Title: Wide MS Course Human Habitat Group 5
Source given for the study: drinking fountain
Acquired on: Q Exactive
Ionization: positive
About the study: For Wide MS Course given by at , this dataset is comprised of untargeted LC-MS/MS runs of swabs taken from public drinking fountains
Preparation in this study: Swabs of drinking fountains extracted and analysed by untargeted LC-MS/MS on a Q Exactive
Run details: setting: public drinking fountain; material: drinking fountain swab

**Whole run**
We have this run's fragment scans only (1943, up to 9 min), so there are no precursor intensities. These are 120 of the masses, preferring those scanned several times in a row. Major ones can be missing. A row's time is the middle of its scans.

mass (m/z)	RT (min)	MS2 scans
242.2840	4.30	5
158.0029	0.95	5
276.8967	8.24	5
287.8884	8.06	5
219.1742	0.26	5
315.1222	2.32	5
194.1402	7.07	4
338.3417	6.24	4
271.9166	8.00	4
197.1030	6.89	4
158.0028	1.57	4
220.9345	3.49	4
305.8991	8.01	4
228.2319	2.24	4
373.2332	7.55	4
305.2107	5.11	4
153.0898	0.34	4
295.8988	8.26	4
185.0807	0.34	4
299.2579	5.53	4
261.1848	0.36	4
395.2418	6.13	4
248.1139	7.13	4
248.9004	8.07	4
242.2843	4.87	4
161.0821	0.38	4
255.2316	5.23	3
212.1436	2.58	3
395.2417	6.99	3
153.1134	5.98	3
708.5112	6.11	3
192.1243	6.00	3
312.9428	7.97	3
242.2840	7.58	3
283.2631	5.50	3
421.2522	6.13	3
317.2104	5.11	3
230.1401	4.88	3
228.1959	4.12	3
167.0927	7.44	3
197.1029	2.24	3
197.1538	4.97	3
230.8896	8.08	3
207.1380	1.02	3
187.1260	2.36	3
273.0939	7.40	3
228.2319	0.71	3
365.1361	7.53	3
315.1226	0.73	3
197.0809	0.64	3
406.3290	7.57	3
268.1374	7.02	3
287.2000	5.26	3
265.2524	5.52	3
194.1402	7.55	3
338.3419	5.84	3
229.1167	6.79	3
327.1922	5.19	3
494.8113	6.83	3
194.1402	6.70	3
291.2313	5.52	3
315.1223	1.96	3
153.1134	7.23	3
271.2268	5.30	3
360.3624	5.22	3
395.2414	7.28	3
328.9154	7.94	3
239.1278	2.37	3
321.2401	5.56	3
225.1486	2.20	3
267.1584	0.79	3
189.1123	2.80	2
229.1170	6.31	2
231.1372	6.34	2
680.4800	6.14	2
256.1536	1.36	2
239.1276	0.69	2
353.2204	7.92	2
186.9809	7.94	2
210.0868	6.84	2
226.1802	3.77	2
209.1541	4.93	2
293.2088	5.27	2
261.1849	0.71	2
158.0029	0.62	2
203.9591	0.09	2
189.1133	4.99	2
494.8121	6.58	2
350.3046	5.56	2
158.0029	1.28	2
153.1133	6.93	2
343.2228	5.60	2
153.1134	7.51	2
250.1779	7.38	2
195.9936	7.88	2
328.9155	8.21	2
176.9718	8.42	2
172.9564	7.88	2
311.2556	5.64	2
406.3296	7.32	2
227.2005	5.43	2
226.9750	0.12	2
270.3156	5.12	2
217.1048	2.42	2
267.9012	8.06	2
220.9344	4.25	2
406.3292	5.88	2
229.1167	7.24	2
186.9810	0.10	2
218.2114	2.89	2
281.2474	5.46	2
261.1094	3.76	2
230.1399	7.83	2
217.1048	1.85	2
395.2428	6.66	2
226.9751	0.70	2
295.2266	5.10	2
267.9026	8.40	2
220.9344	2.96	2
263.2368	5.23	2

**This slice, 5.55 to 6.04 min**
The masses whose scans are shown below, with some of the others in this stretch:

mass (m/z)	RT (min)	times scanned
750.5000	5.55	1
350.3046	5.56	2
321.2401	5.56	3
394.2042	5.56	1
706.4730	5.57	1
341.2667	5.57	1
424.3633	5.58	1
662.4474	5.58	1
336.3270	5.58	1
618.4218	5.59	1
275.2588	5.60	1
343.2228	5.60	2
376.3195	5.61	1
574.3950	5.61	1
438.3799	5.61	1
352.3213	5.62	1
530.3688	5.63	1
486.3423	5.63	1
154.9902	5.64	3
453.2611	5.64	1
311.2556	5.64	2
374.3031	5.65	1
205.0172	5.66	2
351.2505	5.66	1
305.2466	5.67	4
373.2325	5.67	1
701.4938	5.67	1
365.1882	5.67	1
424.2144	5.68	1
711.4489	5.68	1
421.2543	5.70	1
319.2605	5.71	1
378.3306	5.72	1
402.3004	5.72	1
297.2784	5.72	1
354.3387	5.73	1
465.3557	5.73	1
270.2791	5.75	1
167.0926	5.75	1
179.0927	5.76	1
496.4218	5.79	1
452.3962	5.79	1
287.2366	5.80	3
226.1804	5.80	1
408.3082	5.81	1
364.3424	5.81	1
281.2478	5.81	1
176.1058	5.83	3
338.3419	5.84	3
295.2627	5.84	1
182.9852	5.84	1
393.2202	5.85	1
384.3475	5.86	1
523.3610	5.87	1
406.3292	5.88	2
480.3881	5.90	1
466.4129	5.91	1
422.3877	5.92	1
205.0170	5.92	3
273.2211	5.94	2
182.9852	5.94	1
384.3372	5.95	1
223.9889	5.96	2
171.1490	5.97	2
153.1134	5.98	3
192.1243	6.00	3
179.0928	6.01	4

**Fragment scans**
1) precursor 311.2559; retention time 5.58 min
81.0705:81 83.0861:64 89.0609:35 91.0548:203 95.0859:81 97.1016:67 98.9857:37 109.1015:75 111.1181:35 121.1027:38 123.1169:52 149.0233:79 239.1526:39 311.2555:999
Ion C17H36NaO3+, likely [M+Na]+ of C17H36O3; structure open. This ion alone may not settle the call. Estimated probability 0.91.
Peaks:
- m/z 311.2555 C17H36NaO3+ (precursor)
- m/z 123.1169 C9H15+
- m/z 111.1181 C8H15+
- m/z 109.1015 C8H13+
- m/z 97.1016 C7H13+
- m/z 95.0859 C7H11+
- m/z 83.0861 C6H11+
- m/z 81.0705 C6H9+

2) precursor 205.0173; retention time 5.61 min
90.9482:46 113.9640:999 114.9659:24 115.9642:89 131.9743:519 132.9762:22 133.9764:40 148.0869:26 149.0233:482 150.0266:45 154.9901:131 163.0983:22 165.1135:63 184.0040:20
Likely iron adduct ion: FeC7H9N4+. Estimated probability 0.77.

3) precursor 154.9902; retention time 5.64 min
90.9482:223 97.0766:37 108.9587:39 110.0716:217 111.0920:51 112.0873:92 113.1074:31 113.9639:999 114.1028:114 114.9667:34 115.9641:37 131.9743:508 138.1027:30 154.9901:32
Likely iron adduct ion: FeC4H7N2O+. Estimated probability 0.95.

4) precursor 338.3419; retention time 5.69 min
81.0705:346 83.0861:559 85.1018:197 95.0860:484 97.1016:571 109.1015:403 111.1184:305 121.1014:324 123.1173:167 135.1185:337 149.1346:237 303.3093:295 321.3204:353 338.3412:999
Tentatively the lipid FA 22:1 amide (C22H43NO, [M+H]+). Estimated probability 0.52.
Peaks:
- m/z 338.3412 C22H44NO+ (precursor)
- m/z 123.1173 C9H15+
- m/z 121.1014 C9H13+
- m/z 109.1015 C8H13+
- m/z 97.1016 C7H13+
- m/z 95.0860 C7H11+
- m/z 85.1018 C6H13+
- m/z 83.0861 C6H11+
- m/z 81.0705 C6H9+

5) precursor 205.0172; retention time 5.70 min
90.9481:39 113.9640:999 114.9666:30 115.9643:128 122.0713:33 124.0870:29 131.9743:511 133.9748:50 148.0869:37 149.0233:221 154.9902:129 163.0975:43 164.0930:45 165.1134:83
Likely iron adduct ion: FeC7H9N4+. Estimated probability 0.77.

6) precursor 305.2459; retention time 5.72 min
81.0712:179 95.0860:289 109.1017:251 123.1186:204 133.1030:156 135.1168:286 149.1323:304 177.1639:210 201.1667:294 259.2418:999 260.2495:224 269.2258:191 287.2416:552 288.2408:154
Precursor loses 2 H2O to 269.2258, CH2O2 to 259.2418. Small ions: 109.1017 C8H13+, 95.0860 C7H11+. No confident formula. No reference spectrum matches.

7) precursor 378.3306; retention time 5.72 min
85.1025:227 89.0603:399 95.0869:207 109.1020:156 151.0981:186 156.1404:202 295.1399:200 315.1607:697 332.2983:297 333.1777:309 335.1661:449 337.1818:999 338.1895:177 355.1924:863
Small ions: 151.0981 C7H11N4+, 109.1020 C8H13+, 89.0603 C4H9O2+. No confident formula. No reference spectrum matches.

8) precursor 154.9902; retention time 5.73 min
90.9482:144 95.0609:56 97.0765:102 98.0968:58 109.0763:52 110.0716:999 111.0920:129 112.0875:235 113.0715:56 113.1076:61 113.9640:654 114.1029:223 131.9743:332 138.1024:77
Likely iron adduct ion: FeC4H7N2O+. A better scan would help confirm this. Estimated probability 0.93.

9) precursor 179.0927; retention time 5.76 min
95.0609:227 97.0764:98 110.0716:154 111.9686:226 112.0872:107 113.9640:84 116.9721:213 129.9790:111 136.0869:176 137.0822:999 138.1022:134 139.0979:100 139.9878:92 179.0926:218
Ion C8H11N4O+, likely [M+H]+ of C8H10N4O; structure open. Estimated probability 0.82.
Peaks:
- m/z 179.0926 C8H11N4O+ (precursor)
- m/z 137.0822 C6H9N4+ loss of C2H2O
- m/z 136.0869 C7H10N3+ loss of HNCO
- m/z 112.0872 C5H10N3+ loss of C3HNO
- m/z 110.0716 C5H8N3+ loss of C3H3NO
- m/z 97.0764 C5H9N2+ loss of C3H2N2O
- m/z 95.0609 C5H7N2+ loss of C3H4N2O

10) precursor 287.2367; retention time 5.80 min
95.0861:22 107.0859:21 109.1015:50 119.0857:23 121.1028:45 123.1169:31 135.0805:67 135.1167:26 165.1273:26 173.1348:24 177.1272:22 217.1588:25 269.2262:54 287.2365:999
Ion formula C20H31O+; adduct and structure open.

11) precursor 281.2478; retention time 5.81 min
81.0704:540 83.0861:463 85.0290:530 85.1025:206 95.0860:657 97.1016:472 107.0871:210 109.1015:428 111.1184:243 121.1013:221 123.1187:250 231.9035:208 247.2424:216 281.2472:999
Ion formula C18H33O2+; adduct and structure open. A better scan would help confirm this. Estimated probability 0.97.
Peaks:
- m/z 281.2472 C18H33O2+ (precursor)
- m/z 121.1013 C9H13+
- m/z 109.1015 C8H13+
- m/z 97.1016 C7H13+
- m/z 95.0860 C7H11+
- m/z 85.0290 C4H5O2+
- m/z 83.0861 C6H11+
- m/z 81.0704 C6H9+

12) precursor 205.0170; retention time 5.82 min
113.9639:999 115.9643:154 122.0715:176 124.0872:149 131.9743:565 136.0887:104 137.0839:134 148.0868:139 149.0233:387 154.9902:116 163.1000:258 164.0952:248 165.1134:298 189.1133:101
Likely iron adduct ion: FeC7H9N4+. Estimated probability 0.77.

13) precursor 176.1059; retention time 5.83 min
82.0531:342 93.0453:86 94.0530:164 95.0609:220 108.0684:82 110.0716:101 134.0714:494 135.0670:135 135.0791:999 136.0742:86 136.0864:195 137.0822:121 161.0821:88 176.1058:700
Small ions: 135.0670 C6H7N4+, 134.0714 C7H8N3+, 110.0716 C5H8N3+. No confident formula. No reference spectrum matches.

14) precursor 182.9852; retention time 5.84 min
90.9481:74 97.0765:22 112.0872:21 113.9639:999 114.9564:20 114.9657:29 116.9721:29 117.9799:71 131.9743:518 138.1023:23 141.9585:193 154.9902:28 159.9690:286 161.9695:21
Likely inorganic or metal-containing ion. Estimated probability 0.80.

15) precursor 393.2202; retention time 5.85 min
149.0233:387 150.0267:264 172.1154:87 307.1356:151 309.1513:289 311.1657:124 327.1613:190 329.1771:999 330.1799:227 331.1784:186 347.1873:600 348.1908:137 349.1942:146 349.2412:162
Likely calcium adduct ion: CaC15H37N4O3S+. Estimated probability 0.57.

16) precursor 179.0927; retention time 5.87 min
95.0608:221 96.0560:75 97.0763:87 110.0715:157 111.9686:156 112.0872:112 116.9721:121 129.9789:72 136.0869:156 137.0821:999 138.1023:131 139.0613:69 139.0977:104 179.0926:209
Ion C8H11N4O+, likely [M+H]+ of C8H10N4O; structure open. Estimated probability 0.83.
Peaks:
- m/z 179.0926 C8H11N4O+ (precursor)
- m/z 139.0613 C5H7N4O+ loss of C3H4
- m/z 137.0821 C6H9N4+ loss of C2H2O
- m/z 136.0869 C7H10N3+ loss of HNCO
- m/z 112.0872 C5H10N3+ loss of C3HNO
- m/z 110.0715 C5H8N3+ loss of C3H3NO
- m/z 97.0763 C5H9N2+ loss of C3H2N2O
- m/z 96.0560 C4H6N3+ loss of C4H5NO
- m/z 95.0608 C5H7N2+ loss of C3H4N2O

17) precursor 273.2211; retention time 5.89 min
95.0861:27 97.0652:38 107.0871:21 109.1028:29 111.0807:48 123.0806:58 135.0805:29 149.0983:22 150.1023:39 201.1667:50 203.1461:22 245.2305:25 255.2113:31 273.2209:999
Best ion formula, uncertain: C19H29O+. The call may need more than this one scan.

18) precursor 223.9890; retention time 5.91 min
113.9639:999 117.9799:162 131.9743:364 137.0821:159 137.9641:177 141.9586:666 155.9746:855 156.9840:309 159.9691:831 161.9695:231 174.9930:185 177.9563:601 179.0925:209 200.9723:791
Likely inorganic or metal-containing ion. Estimated probability 0.80.

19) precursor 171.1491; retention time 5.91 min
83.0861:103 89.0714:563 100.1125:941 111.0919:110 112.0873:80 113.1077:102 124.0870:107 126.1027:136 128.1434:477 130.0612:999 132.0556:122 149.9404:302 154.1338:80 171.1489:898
Best ion formula, uncertain: C9H19N2O+. Estimated probability 0.64.
Peaks:
- m/z 171.1489 C9H19N2O+ (precursor)
- m/z 128.1434 C8H18N+ loss of HNCO
- m/z 113.1077 C6H13N2+ loss of C3H6O
- m/z 111.0919 C6H11N2+ loss of C3H8O
- m/z 100.1125 C6H14N+ loss of C3H5NO
- m/z 89.0714 C3H9N2O+ loss of C6H10
- m/z 83.0861 C6H11+ loss of C3H8N2O

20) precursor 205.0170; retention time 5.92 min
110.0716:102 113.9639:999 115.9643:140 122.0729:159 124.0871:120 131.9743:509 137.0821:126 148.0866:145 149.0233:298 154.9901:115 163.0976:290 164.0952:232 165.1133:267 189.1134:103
Likely iron adduct ion: FeC7H9N4+. A better scan would help confirm this. Estimated probability 0.75.

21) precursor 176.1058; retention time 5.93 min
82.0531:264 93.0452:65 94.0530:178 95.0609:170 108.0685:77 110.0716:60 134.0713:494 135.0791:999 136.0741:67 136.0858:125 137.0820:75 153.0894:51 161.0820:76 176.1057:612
Small ions: 134.0713 C7H8N3+, 110.0716 C5H8N3+. No confident formula. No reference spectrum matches.

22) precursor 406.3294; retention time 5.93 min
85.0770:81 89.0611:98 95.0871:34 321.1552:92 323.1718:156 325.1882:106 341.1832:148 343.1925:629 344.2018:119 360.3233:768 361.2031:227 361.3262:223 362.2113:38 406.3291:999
Best ion formula, uncertain: C23H45NNaO3+. This ion alone may not settle the call.

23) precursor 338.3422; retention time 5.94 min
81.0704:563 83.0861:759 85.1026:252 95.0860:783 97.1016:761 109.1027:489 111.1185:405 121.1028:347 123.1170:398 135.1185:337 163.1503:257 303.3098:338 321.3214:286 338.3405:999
Tentative formulas, best first: C22H44NO+ 0.60. If right, neutral C22H43NO, [M+H]+. Assuming C22H44NO+: assigned product ions: 123.1170 C9H15+, 97.1016 C7H13+, 95.0860 C7H11+, 83.0861 C6H11+, 81.0704 C6H9+. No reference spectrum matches.

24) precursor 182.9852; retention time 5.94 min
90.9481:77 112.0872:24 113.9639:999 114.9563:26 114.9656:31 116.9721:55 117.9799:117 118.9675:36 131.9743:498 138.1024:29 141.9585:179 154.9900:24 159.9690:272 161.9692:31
Likely inorganic or metal-containing ion. Estimated probability 0.80.

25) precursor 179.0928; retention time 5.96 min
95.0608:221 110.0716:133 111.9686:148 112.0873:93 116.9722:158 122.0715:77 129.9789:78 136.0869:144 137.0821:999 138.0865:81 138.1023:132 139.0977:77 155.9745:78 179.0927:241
Ion C8H11N4O+, likely [M+H]+ of C8H10N4O; structure open. Estimated probability 0.83.
Peaks:
- m/z 179.0927 C8H11N4O+ (precursor)
- m/z 137.0821 C6H9N4+ loss of C2H2O
- m/z 136.0869 C7H10N3+ loss of HNCO
- m/z 122.0715 C6H8N3+ loss of C2H3NO
- m/z 112.0873 C5H10N3+ loss of C3HNO
- m/z 110.0716 C5H8N3+ loss of C3H3NO
- m/z 95.0608 C5H7N2+ loss of C3H4N2O

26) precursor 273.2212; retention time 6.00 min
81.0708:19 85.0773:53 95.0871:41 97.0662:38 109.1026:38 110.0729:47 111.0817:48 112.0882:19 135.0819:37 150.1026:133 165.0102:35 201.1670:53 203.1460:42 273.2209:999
Ion formula C19H29O+; adduct and structure open. A better scan would help confirm this.

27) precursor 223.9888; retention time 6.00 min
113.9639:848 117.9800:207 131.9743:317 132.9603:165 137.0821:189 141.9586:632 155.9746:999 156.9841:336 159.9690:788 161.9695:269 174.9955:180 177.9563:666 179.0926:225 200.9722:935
Likely inorganic or metal-containing ion. Estimated probability 0.80.

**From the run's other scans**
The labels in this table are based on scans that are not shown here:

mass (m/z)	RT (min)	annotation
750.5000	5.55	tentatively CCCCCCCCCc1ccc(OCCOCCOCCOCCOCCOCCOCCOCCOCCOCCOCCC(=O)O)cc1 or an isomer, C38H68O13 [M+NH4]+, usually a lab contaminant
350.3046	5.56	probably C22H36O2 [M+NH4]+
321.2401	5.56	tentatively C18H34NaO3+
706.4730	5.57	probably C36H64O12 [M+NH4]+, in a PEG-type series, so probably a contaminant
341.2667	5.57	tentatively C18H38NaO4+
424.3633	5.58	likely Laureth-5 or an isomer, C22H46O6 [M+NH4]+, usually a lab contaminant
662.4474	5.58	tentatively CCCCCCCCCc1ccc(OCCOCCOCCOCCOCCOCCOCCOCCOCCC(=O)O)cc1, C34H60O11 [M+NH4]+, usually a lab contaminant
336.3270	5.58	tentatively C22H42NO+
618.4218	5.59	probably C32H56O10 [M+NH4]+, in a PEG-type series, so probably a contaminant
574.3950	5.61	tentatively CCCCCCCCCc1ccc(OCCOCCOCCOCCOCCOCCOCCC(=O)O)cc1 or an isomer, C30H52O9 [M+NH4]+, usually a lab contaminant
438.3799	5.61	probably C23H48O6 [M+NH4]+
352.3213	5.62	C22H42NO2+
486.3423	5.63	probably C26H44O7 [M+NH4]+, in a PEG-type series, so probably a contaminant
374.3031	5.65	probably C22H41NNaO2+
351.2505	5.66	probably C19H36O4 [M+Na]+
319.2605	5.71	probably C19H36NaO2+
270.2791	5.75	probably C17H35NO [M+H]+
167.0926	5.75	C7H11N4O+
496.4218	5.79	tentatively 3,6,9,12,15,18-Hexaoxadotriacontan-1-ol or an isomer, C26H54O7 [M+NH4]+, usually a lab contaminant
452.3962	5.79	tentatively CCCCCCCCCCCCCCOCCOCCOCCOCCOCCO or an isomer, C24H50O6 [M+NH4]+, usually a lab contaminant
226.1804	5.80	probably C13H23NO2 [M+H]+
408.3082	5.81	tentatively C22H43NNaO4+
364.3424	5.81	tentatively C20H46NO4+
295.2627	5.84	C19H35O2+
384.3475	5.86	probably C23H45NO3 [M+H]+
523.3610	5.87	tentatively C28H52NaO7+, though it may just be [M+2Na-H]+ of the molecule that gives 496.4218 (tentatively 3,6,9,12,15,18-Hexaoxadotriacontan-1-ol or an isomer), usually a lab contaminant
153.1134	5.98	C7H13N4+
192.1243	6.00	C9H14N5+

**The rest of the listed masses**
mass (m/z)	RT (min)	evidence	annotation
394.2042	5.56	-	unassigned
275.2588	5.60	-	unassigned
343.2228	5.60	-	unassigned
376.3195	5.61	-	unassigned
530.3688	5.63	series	likely a PEG-type polymer or detergent, in a series with steps of C2H4O
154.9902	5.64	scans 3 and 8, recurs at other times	probably an iron adduct ion (perhaps background, or a peak's tail)
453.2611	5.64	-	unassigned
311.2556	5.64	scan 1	probably C17H36O3 [M+Na]+
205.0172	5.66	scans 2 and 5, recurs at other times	probably an iron adduct ion (perhaps background, or a peak's tail)
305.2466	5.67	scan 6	unassigned
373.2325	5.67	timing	probably [M+2Na-H]+ of the molecule that gives 351.2505 (C19H36O4)
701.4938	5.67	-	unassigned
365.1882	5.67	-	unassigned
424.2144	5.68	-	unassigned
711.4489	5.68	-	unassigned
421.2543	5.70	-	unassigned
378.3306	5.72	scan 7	unassigned
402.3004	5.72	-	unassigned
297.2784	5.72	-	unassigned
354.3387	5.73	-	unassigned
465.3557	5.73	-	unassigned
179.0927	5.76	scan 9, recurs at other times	probably C8H10N4O [M+H]+ (perhaps background, or a peak's tail)
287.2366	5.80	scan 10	probably C20H31O+
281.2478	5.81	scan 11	probably C18H33O2+
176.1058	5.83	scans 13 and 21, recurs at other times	unassigned (perhaps background, or a peak's tail)
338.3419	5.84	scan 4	tentatively FA 22:1 amide, C22H43NO [M+H]+, usually a lab contaminant
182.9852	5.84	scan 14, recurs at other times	probably an inorganic or metal-containing ion (perhaps background, or a peak's tail)
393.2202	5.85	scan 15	probably a calcium adduct ion
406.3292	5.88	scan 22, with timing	probably [M+Na]+ of the molecule that gives 384.3475 (C23H45NO3)
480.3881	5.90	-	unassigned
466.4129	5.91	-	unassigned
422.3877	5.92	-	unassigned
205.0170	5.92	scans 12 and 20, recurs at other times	probably an iron adduct ion (perhaps background, or a peak's tail)
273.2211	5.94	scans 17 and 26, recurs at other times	tentatively C19H29O+ (perhaps background, or a peak's tail)
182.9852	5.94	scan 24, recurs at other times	probably an inorganic or metal-containing ion (perhaps background, or a peak's tail)
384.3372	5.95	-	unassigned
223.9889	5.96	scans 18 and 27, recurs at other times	probably an inorganic or metal-containing ion (perhaps background, or a peak's tail)
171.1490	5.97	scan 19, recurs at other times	tentatively C9H19N2O+ (perhaps background, or a peak's tail)
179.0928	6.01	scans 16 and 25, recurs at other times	probably C8H10N4O [M+H]+ (perhaps background, or a peak's tail)

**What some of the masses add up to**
- At 5.66 min, 2 masses probably come from one molecule, C19H36O4: 351.2505 [M+Na]+ and 373.2325 [M+2Na-H]+.
- At 5.86 min, 2 masses probably come from one molecule, C23H45NO3: 384.3475 [M+H]+ and 406.3292 [M+Na]+.